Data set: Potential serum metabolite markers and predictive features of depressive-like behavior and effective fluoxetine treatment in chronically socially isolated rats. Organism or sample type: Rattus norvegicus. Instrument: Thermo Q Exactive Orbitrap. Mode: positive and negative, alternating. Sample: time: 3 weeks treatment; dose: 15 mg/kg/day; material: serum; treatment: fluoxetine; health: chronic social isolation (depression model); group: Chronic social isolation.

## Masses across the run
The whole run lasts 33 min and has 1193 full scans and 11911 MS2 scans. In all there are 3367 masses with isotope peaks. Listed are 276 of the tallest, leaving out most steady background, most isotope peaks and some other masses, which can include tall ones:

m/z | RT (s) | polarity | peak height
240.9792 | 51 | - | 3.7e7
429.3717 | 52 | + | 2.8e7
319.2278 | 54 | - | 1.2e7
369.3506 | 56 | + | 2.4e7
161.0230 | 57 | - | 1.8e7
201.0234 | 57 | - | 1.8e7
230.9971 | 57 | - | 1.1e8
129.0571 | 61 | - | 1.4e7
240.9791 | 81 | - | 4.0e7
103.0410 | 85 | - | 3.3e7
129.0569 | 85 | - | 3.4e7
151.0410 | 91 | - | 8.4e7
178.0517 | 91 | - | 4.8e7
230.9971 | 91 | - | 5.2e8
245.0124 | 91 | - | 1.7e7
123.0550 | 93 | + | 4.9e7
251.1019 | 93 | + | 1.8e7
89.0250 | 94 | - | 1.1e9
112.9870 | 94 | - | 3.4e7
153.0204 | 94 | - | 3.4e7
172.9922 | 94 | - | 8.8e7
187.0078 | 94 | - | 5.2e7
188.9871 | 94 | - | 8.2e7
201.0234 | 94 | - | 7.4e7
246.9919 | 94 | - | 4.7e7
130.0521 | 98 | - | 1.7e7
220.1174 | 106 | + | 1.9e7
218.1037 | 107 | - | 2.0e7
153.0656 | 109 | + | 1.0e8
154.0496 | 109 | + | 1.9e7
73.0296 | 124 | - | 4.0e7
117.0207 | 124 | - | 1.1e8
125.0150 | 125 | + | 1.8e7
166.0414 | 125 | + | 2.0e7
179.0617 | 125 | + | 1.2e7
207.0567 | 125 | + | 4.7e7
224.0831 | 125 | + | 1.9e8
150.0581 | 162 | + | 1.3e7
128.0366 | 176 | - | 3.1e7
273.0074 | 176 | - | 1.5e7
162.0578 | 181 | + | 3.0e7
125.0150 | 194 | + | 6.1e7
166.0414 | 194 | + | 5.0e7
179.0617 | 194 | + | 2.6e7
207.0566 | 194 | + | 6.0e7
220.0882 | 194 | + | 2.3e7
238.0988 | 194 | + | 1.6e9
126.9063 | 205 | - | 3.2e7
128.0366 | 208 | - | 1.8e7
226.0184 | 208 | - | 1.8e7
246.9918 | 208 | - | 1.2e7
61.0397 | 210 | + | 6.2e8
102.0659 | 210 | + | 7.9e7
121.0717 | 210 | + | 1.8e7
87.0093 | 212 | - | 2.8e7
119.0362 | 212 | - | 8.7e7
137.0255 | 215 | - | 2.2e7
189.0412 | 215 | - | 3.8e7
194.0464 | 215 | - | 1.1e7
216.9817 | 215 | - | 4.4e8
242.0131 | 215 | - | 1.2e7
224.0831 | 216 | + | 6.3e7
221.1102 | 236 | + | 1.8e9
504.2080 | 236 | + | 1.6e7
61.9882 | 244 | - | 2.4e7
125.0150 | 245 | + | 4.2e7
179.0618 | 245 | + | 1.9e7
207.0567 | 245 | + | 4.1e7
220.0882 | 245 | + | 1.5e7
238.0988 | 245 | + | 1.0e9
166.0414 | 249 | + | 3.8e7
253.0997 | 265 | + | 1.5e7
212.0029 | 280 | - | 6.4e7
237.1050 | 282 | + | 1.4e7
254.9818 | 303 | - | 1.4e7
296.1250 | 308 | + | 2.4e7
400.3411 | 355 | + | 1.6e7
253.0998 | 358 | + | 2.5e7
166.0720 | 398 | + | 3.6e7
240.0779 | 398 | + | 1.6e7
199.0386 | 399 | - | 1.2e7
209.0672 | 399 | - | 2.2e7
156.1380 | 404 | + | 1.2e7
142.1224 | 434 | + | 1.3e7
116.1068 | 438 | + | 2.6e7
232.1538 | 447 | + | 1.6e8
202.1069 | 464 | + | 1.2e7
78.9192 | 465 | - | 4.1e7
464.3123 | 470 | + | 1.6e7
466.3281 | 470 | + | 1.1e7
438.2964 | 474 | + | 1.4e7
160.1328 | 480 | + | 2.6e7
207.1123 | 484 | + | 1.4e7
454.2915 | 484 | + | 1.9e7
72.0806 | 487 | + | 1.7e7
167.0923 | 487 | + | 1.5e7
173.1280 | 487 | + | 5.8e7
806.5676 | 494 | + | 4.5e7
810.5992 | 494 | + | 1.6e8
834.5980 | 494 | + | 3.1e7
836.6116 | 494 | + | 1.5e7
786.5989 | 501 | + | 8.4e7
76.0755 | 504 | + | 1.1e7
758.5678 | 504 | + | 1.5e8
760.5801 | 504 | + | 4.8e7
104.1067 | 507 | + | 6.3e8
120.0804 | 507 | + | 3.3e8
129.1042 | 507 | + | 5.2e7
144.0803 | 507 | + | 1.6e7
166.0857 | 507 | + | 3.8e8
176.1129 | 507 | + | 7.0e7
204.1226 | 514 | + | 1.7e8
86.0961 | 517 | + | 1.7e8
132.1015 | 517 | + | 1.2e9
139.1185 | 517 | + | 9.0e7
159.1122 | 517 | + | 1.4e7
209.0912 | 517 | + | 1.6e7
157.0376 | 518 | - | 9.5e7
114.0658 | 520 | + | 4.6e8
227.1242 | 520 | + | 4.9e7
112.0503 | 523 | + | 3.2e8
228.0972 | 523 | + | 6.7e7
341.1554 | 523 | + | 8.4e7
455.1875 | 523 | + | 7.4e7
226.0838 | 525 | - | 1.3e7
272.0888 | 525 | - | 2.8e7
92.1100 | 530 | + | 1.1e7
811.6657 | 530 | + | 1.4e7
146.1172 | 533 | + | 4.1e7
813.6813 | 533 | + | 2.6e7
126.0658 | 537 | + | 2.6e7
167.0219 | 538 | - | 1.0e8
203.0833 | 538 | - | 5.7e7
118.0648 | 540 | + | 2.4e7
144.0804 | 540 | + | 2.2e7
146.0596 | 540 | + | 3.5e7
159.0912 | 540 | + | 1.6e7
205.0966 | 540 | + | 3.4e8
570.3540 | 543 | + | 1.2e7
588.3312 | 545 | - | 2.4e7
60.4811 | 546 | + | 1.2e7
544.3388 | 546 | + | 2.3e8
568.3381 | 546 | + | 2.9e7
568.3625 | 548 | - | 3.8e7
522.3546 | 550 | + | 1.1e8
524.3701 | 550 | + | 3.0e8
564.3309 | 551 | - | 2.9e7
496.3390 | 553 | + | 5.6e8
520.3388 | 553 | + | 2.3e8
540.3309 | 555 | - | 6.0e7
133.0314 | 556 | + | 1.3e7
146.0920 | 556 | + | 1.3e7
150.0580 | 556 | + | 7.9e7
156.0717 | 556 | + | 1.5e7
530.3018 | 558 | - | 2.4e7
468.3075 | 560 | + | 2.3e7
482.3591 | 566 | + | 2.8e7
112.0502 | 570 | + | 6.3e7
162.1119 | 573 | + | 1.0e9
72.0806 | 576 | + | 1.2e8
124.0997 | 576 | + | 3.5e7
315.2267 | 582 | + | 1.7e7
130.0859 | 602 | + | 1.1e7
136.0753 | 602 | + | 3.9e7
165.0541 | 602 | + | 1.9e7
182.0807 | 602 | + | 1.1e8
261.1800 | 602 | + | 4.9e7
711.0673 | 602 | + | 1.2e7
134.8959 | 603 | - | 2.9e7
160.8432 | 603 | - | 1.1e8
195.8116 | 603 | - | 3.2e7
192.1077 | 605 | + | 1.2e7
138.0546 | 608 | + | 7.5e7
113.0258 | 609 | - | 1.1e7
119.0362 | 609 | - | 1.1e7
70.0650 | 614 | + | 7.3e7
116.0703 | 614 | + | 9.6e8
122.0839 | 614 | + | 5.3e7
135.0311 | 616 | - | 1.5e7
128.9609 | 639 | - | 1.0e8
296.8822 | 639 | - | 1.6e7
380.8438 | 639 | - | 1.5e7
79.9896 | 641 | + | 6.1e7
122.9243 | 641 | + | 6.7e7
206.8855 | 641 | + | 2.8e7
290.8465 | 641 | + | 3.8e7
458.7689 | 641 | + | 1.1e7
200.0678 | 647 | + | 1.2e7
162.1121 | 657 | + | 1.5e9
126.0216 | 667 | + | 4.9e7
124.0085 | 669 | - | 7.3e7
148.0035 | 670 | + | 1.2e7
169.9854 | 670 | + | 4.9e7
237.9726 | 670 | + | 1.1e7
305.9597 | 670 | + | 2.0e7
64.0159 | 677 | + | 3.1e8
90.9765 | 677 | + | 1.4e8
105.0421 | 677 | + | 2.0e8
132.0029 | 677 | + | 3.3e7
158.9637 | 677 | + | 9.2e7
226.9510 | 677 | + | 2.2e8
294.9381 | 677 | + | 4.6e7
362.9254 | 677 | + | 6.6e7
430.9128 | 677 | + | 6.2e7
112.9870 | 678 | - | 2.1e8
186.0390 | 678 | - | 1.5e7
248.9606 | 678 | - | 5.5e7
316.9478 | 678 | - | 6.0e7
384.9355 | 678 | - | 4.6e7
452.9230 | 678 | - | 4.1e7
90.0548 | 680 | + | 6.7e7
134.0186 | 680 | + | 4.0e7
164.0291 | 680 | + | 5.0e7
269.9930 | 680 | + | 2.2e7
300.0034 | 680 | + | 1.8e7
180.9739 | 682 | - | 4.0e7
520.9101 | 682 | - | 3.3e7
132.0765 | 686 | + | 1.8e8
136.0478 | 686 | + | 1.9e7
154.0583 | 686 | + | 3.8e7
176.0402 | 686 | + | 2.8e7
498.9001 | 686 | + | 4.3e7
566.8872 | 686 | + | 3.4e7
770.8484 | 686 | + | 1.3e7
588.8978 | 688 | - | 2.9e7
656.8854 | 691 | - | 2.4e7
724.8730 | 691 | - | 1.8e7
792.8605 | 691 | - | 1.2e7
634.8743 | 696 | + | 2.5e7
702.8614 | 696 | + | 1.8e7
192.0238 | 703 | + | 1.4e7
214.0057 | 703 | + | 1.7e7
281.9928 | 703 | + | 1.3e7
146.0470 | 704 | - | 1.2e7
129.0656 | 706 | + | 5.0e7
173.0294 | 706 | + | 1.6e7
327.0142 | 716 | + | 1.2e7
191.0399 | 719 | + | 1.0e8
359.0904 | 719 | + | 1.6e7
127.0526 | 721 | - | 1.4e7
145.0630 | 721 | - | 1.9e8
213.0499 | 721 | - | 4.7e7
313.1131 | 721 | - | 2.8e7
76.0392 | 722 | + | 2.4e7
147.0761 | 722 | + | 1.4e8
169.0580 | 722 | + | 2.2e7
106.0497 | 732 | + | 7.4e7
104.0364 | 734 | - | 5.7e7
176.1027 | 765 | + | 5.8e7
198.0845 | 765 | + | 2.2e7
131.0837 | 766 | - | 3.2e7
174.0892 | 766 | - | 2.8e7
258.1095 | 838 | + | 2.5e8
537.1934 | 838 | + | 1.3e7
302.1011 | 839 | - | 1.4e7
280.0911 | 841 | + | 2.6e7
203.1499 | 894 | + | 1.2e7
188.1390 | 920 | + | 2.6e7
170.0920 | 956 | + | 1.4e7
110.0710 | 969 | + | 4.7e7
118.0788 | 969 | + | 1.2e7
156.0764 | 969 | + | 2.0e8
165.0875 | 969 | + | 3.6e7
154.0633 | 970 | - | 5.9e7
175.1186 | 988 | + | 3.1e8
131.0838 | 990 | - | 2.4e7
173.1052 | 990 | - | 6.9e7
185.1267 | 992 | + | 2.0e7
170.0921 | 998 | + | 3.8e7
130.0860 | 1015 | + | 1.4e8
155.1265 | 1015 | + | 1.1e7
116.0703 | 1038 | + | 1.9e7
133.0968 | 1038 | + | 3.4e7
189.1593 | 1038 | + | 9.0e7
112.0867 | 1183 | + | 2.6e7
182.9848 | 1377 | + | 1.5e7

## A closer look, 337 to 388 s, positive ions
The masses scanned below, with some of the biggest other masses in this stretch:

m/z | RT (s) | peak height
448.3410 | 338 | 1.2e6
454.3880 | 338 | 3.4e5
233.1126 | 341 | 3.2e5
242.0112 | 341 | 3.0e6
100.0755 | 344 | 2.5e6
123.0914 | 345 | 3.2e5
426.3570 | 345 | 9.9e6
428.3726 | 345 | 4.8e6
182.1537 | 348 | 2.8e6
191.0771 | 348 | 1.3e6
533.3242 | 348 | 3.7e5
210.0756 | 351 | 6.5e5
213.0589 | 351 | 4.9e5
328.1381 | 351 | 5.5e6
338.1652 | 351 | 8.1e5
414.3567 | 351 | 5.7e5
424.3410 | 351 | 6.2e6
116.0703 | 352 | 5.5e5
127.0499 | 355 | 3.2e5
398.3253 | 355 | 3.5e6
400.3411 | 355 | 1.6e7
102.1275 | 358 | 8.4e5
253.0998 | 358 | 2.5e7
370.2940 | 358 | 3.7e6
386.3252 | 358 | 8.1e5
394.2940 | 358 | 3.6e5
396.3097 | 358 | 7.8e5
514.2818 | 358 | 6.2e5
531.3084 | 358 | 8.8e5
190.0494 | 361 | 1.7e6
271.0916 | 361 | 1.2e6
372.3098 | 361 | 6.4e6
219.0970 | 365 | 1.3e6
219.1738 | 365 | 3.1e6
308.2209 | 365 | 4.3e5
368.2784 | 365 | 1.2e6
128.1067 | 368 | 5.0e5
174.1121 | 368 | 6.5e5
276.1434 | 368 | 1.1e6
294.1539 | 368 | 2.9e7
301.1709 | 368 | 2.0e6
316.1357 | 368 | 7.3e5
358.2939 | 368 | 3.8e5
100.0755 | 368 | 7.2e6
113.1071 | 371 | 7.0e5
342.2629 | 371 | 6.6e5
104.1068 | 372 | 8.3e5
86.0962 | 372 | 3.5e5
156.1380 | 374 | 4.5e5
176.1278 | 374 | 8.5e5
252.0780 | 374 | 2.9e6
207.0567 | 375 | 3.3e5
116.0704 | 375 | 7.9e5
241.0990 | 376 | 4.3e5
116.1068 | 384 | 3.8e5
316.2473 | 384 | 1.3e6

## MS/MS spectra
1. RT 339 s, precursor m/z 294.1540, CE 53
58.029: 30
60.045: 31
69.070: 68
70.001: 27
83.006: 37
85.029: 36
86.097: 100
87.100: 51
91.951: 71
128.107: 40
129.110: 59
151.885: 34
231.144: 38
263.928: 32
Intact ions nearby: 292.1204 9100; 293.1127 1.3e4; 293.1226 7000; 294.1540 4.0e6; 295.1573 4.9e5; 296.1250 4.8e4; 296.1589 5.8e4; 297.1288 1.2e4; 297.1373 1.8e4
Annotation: Tentative composition C12H24NO7+.

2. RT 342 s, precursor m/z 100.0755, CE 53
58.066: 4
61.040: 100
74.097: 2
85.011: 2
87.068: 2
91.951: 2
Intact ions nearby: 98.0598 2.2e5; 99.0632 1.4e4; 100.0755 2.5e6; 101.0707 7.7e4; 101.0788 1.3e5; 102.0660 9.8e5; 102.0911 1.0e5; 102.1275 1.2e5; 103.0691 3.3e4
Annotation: Ion formula C5H10NO+; adduct and structure open. This scan alone may not settle the call. Much of the strong signal is not assigned to this ion.

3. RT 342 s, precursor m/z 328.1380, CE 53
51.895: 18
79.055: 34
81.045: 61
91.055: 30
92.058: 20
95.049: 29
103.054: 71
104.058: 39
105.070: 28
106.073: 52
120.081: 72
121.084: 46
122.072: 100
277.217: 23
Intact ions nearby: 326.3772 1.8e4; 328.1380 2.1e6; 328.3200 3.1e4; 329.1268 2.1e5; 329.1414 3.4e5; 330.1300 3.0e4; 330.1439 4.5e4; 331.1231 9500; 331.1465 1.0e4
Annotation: Ion formula C15H22NO7+; adduct and structure open. This scan alone may not settle the call.

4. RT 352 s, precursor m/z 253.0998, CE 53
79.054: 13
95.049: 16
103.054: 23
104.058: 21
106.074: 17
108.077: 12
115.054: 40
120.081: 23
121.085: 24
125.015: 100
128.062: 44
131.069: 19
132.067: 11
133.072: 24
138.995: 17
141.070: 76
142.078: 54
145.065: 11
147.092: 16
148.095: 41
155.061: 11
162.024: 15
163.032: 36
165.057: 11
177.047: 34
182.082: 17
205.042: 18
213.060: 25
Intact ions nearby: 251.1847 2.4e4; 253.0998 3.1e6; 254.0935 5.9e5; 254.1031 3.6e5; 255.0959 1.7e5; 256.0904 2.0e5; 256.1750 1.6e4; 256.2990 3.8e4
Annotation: Ion formula C12H17N2O2S+; adduct and structure open. This scan alone may not settle the call.

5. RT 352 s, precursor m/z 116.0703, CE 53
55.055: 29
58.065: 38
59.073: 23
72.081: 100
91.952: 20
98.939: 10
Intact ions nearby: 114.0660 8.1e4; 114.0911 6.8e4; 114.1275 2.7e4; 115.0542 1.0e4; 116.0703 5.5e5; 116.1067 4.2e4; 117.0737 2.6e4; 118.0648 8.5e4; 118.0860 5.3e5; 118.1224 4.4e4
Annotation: C5H10NO2+; most likely C5H9NO2 as [M+H]+. No structure assigned.
Annotated peaks: 55.055 = C4H7+ (CH3NO2 lost); 58.065 = C3H8N+ (C2H2O2 lost); 72.081 = C4H10N+ (CO2 lost)

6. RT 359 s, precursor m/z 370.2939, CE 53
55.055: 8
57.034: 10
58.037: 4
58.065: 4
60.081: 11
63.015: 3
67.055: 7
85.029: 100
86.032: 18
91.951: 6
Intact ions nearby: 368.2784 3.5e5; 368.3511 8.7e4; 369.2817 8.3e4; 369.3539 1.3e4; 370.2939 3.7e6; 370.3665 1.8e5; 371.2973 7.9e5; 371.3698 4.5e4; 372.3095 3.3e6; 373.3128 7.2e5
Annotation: C21H40NO4+; most likely C21H40NO4 as [M]+. No structure assigned. Class: Fatty Acyls.
Annotated peaks: 55.055 = C4H7+; 57.034 = C3H5O+; 60.081 = C3H10N+; 67.055 = C5H7+; 85.029 = C4H5O2+

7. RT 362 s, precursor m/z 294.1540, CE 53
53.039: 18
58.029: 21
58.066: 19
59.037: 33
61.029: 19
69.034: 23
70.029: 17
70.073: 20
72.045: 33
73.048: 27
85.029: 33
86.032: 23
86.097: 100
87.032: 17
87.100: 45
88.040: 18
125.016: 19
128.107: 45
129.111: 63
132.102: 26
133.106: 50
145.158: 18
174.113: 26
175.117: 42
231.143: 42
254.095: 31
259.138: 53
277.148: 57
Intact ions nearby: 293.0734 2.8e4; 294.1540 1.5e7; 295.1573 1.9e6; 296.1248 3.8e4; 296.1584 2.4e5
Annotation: C12H24NO7+; most likely C12H23NO7 as [M+H]+. No structure assigned.

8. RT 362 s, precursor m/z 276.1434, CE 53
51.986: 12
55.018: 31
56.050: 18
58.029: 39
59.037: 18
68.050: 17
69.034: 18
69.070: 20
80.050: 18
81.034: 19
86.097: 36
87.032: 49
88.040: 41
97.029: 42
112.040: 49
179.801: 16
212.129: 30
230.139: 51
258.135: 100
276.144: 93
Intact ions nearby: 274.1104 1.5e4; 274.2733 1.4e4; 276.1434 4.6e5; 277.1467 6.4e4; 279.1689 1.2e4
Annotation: Ion formula C12H22NO6+; adduct and structure open.
Chance of each structure for C12H23NO7 [M+H-H2O]+: CC(C)CC(NC(C=O)C(O)C(O)C(O)CO)C(=O)O, p=13%; not listed, p=87%
Annotated peaks: 55.018 = C3H3O+; 56.050 = C3H6N+; 58.029 = C2H4NO+; 68.050 = C4H6N+; 69.034 = C4H5O+; 69.070 = C5H9+; 80.050 = C5H6N+; 81.034 = C5H5O+; 86.097 = C5H12N+; 88.040 = C3H6NO2+; 97.029 = C5H5O2+; 112.040 = C5H6NO2+; 212.129 = C11H18NO3+ (CH2O2 + H2O lost); 230.139 = C11H20NO4+ (CH2O2 lost); 258.135 = C12H20NO5+ (H2O lost); 276.144 = C12H22NO6+ precursor

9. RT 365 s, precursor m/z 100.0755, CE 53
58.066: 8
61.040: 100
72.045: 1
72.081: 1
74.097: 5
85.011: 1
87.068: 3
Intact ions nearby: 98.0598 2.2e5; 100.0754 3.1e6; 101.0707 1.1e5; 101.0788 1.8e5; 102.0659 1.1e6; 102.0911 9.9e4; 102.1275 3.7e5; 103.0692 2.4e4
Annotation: Tentative composition C5H10NO+. This scan alone may not settle the call. Much of the strong signal is not assigned to this ion.

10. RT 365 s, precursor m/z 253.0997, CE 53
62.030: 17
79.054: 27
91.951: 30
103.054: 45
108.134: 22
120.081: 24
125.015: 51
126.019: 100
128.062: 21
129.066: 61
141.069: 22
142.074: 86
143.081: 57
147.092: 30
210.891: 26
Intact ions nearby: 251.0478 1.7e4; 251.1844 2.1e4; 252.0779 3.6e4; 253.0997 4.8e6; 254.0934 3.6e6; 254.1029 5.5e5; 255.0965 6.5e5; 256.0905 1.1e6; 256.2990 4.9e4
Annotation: C12H17N2O2S+; most likely C12H16N2O2S as [M+H]+. No structure assigned. This scan alone may not settle the call.
Annotated peaks: 79.054 = C6H7+; 103.054 = C8H7+; 120.081 = C8H10N+; 128.062 = C10H8+•; 129.066 = C5H9N2O2+; 141.069 = C11H9+; 143.081 = C6H11N2O2+; 147.092 = C9H11N2+

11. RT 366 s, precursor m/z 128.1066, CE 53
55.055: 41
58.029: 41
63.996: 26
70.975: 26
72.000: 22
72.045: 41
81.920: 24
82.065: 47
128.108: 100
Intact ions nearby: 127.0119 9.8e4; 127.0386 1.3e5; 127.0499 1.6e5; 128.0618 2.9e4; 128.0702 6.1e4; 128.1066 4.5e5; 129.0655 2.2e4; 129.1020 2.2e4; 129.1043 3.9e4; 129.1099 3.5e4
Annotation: Ion formula C7H14NO+; adduct and structure open.
Annotated peaks: 55.055 = C4H7+ (C3H7NO lost); 58.029 = C2H4NO+ (C5H10 lost); 72.045 = C3H6NO+ (C4H8 lost); 82.065 = C5H8N+ (C2H6O lost); 128.108 = C7H14NO+ precursor

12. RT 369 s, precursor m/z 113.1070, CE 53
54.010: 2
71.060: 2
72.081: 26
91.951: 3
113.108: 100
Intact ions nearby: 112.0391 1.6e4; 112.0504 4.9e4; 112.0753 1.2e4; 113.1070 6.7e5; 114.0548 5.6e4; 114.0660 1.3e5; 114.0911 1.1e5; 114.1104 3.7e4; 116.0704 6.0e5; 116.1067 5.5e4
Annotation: Ion formula C6H13N2+; adduct and structure open.
Annotated peaks: 71.060 = C3H7N2+ (C3H6 lost); 72.081 = C4H10N+ (C2H3N lost); 113.108 = C6H13N2+ precursor

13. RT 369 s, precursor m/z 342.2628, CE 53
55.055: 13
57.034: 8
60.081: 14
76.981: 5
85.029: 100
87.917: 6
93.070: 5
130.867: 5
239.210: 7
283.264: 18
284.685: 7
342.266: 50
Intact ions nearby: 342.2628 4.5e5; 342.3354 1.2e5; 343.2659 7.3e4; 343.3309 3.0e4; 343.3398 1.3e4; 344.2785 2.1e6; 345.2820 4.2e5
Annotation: Ion formula C19H36NO4+; adduct and structure open.
Annotated peaks: 55.055 = C4H7+; 57.034 = C3H5O+; 60.081 = C3H10N+; 85.029 = C4H5O2+; 93.070 = C7H9+; 283.264 = C18H35O2+ (CHNO2 lost); 342.266 = C19H36NO4+ precursor

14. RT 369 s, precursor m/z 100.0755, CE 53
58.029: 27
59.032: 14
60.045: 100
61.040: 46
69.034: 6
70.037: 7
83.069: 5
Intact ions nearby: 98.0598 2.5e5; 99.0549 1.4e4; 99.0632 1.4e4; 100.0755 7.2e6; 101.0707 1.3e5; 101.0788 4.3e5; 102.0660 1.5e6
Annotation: Ion formula C5H10NO+; adduct and structure open.
Annotated peaks: 58.029 = C2H4NO+ (C3H6 lost); 60.045 = C2H6NO+ (C3H4 lost); 69.034 = C4H5O+ (CH5N lost)

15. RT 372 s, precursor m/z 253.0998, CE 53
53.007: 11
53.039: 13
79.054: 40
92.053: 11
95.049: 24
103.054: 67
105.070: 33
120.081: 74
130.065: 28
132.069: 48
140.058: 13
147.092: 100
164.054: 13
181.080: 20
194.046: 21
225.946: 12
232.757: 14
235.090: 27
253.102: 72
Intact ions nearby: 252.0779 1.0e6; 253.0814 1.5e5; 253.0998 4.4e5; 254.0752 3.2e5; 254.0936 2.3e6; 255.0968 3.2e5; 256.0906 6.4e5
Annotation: C12H17N2O2S+; most likely C12H16N2O2S as [M+H]+. No structure assigned.
Annotated peaks: 53.039 = C4H5+; 79.054 = C6H7+; 92.053 = C3H10NS+; 95.049 = C6H7O+; 103.054 = C8H7+; 105.070 = C8H9+; 120.081 = C8H10N+; 130.065 = C9H8N+; 132.069 = C8H8N2+•; 140.058 = C6H8N2O2+•; 147.092 = C9H11N2+; 164.054 = C9H10NS+ (C3H7NO2 lost); 181.080 = C9H13N2S+ (C3H4O2 lost); 235.090 = C12H15N2OS+ (H2O lost); 253.102 = C12H17N2O2S+ precursor

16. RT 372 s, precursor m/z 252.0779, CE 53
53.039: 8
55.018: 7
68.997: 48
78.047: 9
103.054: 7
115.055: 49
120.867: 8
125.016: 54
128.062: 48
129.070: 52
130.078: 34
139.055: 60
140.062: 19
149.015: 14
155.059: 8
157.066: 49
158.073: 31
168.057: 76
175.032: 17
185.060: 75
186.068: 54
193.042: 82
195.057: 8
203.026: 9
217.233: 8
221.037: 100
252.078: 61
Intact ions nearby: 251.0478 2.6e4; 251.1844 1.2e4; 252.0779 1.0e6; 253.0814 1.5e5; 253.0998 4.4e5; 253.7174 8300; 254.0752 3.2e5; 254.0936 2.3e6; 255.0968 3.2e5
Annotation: Ion formula C13H15ClNO2+; adduct and structure open.
Annotated peaks: 53.039 = C4H5+; 55.018 = C3H3O+; 68.997 = C3HO2+; 103.054 = C8H7+; 115.055 = C9H7+; 125.016 = C7H6Cl+; 128.062 = C10H8+•; 129.070 = C10H9+; 130.078 = C10H10+•; 139.055 = C11H7+; 140.062 = C11H8+•; 149.015 = C9H6Cl+; 157.066 = C11H9O+ (C2H6ClNO lost); 168.057 = C9H11ClN+ (C4H4O2 lost); 175.032 = C11H8Cl+ (C2H7NO2 lost); 185.060 = C9H12ClNO+•; 186.068 = C9H13ClNO+ (C4H2O lost); 193.042 = C11H10ClO+ (C2H5NO lost); 195.057 = C11H12ClO+ (C2H3NO lost); 203.026 = C12H8ClO+; 221.037 = C12H10ClO2+ (CH5N lost); 252.078 = C13H15ClNO2+ precursor

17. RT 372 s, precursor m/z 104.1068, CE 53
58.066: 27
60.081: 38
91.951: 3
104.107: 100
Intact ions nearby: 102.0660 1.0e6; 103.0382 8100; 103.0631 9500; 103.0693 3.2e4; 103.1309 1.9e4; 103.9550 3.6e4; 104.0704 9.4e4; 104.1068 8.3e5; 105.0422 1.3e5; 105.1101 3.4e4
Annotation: Ion formula C5H14NO+; adduct and structure open.
Annotated peaks: 58.066 = C3H8N+ (C2H6O lost); 60.081 = C3H10N+ (C2H4O lost); 104.107 = C5H14NO+ precursor

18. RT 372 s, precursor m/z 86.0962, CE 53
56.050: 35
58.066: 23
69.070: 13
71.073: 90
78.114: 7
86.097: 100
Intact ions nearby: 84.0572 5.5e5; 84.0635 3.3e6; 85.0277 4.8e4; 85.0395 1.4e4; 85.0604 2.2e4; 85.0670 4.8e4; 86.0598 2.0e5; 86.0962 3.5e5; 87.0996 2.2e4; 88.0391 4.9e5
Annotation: Ion formula C5H12N+; adduct and structure open. Possibly formed in the source.
Annotated peaks: 56.050 = C3H6N+ (C2H6 lost); 58.066 = C3H8N+ (C2H4 lost); 69.070 = C5H9+ (NH3 lost); 86.097 = C5H12N+ precursor

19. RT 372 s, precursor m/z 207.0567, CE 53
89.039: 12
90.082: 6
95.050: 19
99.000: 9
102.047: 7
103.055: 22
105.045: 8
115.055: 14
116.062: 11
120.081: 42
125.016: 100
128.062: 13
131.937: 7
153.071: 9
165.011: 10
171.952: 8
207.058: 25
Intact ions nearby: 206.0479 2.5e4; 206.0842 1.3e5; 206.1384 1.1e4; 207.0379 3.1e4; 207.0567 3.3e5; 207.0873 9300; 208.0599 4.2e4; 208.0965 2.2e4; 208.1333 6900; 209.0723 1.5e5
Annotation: Losses from the precursor: C3H6 to 165.011.

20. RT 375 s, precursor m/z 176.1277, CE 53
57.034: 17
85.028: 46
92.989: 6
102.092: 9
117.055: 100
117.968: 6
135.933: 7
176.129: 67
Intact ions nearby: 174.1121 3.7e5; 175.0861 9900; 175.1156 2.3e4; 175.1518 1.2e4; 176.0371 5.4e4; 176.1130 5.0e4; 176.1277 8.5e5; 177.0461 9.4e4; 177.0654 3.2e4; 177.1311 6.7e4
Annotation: C8H18NO3+; most likely C8H18NO3 as [M]+. No structure assigned.
Chance of each structure for C8H18NO3 [M]+: [(2R)-2-hydroxy-4-methoxy-4-oxobutyl]-trimethylazanium, COC(=O)CC(O)C[N+](C)(C)C, p=49%; not listed, p=51%
Annotated peaks: 57.034 = C3H5O+; 85.028 = C4H5O2+; 102.092 = C5H12NO+ (C3H6O2 lost); 117.055 = C5H9O3+ (C3H9N lost); 176.129 = C8H18NO3+ precursor

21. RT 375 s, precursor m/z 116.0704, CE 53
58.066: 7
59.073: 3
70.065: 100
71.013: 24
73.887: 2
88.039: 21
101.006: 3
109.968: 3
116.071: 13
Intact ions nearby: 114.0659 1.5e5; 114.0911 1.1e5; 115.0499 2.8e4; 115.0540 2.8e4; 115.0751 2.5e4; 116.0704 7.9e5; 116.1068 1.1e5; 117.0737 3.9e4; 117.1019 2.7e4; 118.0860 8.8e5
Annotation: C5H10NO2+; most likely C5H9NO2 as [M+H]+. No structure assigned. Class: Carboxylic acids and derivatives.
Chance of each structure for C5H9NO2 [M+H]+: Proline, O=C(O)C1CCCN1, p=41%; not listed, p=59%
Annotated peaks: 58.066 = C3H8N+ (C2H2O2 lost); 70.065 = C4H8N+ (CH2O2 lost); 71.013 = C3H3O2+ (C2H7N lost); 88.039 = C3H6NO2+ (C2H4 lost); 116.071 = C5H10NO2+ precursor

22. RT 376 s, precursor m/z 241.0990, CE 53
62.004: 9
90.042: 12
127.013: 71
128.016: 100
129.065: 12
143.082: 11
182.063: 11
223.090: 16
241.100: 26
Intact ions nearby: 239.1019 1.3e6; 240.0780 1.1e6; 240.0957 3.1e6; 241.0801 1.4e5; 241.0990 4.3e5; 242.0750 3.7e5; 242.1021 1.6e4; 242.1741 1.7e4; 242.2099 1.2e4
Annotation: Losses from the precursor: H2O to 223.090.

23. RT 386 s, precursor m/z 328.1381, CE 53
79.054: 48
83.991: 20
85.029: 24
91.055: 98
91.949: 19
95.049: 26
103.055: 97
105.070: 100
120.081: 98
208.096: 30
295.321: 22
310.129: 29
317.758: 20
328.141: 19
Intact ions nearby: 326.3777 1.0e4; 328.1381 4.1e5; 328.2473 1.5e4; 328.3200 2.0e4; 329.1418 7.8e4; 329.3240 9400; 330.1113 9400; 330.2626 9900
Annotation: C15H22NO7+; most likely C15H21NO7 as [M+H]+. No structure assigned.
Annotated peaks: 79.054 = C6H7+; 85.029 = C4H5O2+; 91.055 = C7H7+; 95.049 = C6H7O+; 103.055 = C8H7+; 105.070 = C8H9+; 120.081 = C8H10N+; 310.129 = C15H20NO6+ (H2O lost); 328.141 = C15H22NO7+ precursor

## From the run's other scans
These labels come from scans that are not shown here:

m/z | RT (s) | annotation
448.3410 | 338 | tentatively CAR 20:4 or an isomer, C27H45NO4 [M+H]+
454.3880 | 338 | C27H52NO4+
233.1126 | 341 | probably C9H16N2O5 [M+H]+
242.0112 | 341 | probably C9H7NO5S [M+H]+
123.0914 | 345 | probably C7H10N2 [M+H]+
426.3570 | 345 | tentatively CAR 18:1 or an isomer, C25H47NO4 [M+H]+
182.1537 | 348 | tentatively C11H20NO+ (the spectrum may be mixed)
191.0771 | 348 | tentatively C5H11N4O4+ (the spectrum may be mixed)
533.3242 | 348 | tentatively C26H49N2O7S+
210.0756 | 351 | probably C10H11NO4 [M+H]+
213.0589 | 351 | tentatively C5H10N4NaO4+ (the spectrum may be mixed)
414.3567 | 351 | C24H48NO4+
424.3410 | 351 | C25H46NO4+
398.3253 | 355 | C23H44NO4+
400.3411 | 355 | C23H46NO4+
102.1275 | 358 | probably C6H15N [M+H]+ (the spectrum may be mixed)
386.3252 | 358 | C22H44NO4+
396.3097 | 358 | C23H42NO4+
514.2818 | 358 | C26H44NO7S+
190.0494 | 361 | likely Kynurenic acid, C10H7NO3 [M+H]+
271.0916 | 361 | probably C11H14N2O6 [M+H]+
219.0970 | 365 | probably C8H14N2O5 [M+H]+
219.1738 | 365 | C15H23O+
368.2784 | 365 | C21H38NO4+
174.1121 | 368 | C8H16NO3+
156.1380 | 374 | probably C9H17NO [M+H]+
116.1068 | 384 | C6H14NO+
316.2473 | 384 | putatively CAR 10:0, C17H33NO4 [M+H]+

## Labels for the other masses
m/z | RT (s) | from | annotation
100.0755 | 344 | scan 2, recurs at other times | probably C5H10NO+ (the spectrum may be mixed) (perhaps background, or a peak's tail)
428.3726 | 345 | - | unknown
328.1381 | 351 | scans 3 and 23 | probably C15H21NO7 [M+H]+
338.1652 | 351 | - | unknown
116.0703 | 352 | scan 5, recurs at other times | probably C5H9NO2 [M+H]+ (perhaps background, or a peak's tail)
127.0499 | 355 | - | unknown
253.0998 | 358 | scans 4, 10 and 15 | probably C12H16N2O2S [M+H]+
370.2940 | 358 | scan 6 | probably C21H40NO4 [M]+
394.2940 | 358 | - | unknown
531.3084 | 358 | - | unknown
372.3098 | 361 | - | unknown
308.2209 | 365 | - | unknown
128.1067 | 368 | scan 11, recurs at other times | C7H14NO+ (perhaps background, or a peak's tail)
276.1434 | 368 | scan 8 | C12H22NO6+
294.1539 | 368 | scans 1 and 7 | probably C12H23NO7 [M+H]+
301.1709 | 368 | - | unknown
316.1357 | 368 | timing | probably [M+Na]+ of the molecule that gives 294.1539 (C12H23NO7)
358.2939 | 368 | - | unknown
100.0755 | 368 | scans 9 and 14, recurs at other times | tentatively C5H10NO+ (the spectrum may be mixed) (perhaps background, or a peak's tail)
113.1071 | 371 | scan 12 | C6H13N2+
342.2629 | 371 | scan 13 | C19H36NO4+
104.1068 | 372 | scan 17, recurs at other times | C5H14NO+ (perhaps background, or a peak's tail)
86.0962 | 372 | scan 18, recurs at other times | C5H12N+ (perhaps background, or a peak's tail)
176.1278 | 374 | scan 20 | probably C8H18NO3 [M]+
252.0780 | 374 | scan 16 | C13H15ClNO2+
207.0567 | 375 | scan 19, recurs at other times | unknown (perhaps background, or a peak's tail)
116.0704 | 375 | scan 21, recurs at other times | probably C5H9NO2 [M+H]+ (perhaps background, or a peak's tail)
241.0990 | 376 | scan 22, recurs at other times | unknown (perhaps background, or a peak's tail)

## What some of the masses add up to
- At 368 s, 2 masses probably come from one molecule, C12H23NO7: 294.1539 [M+H]+ and 316.1357 [M+Na]+.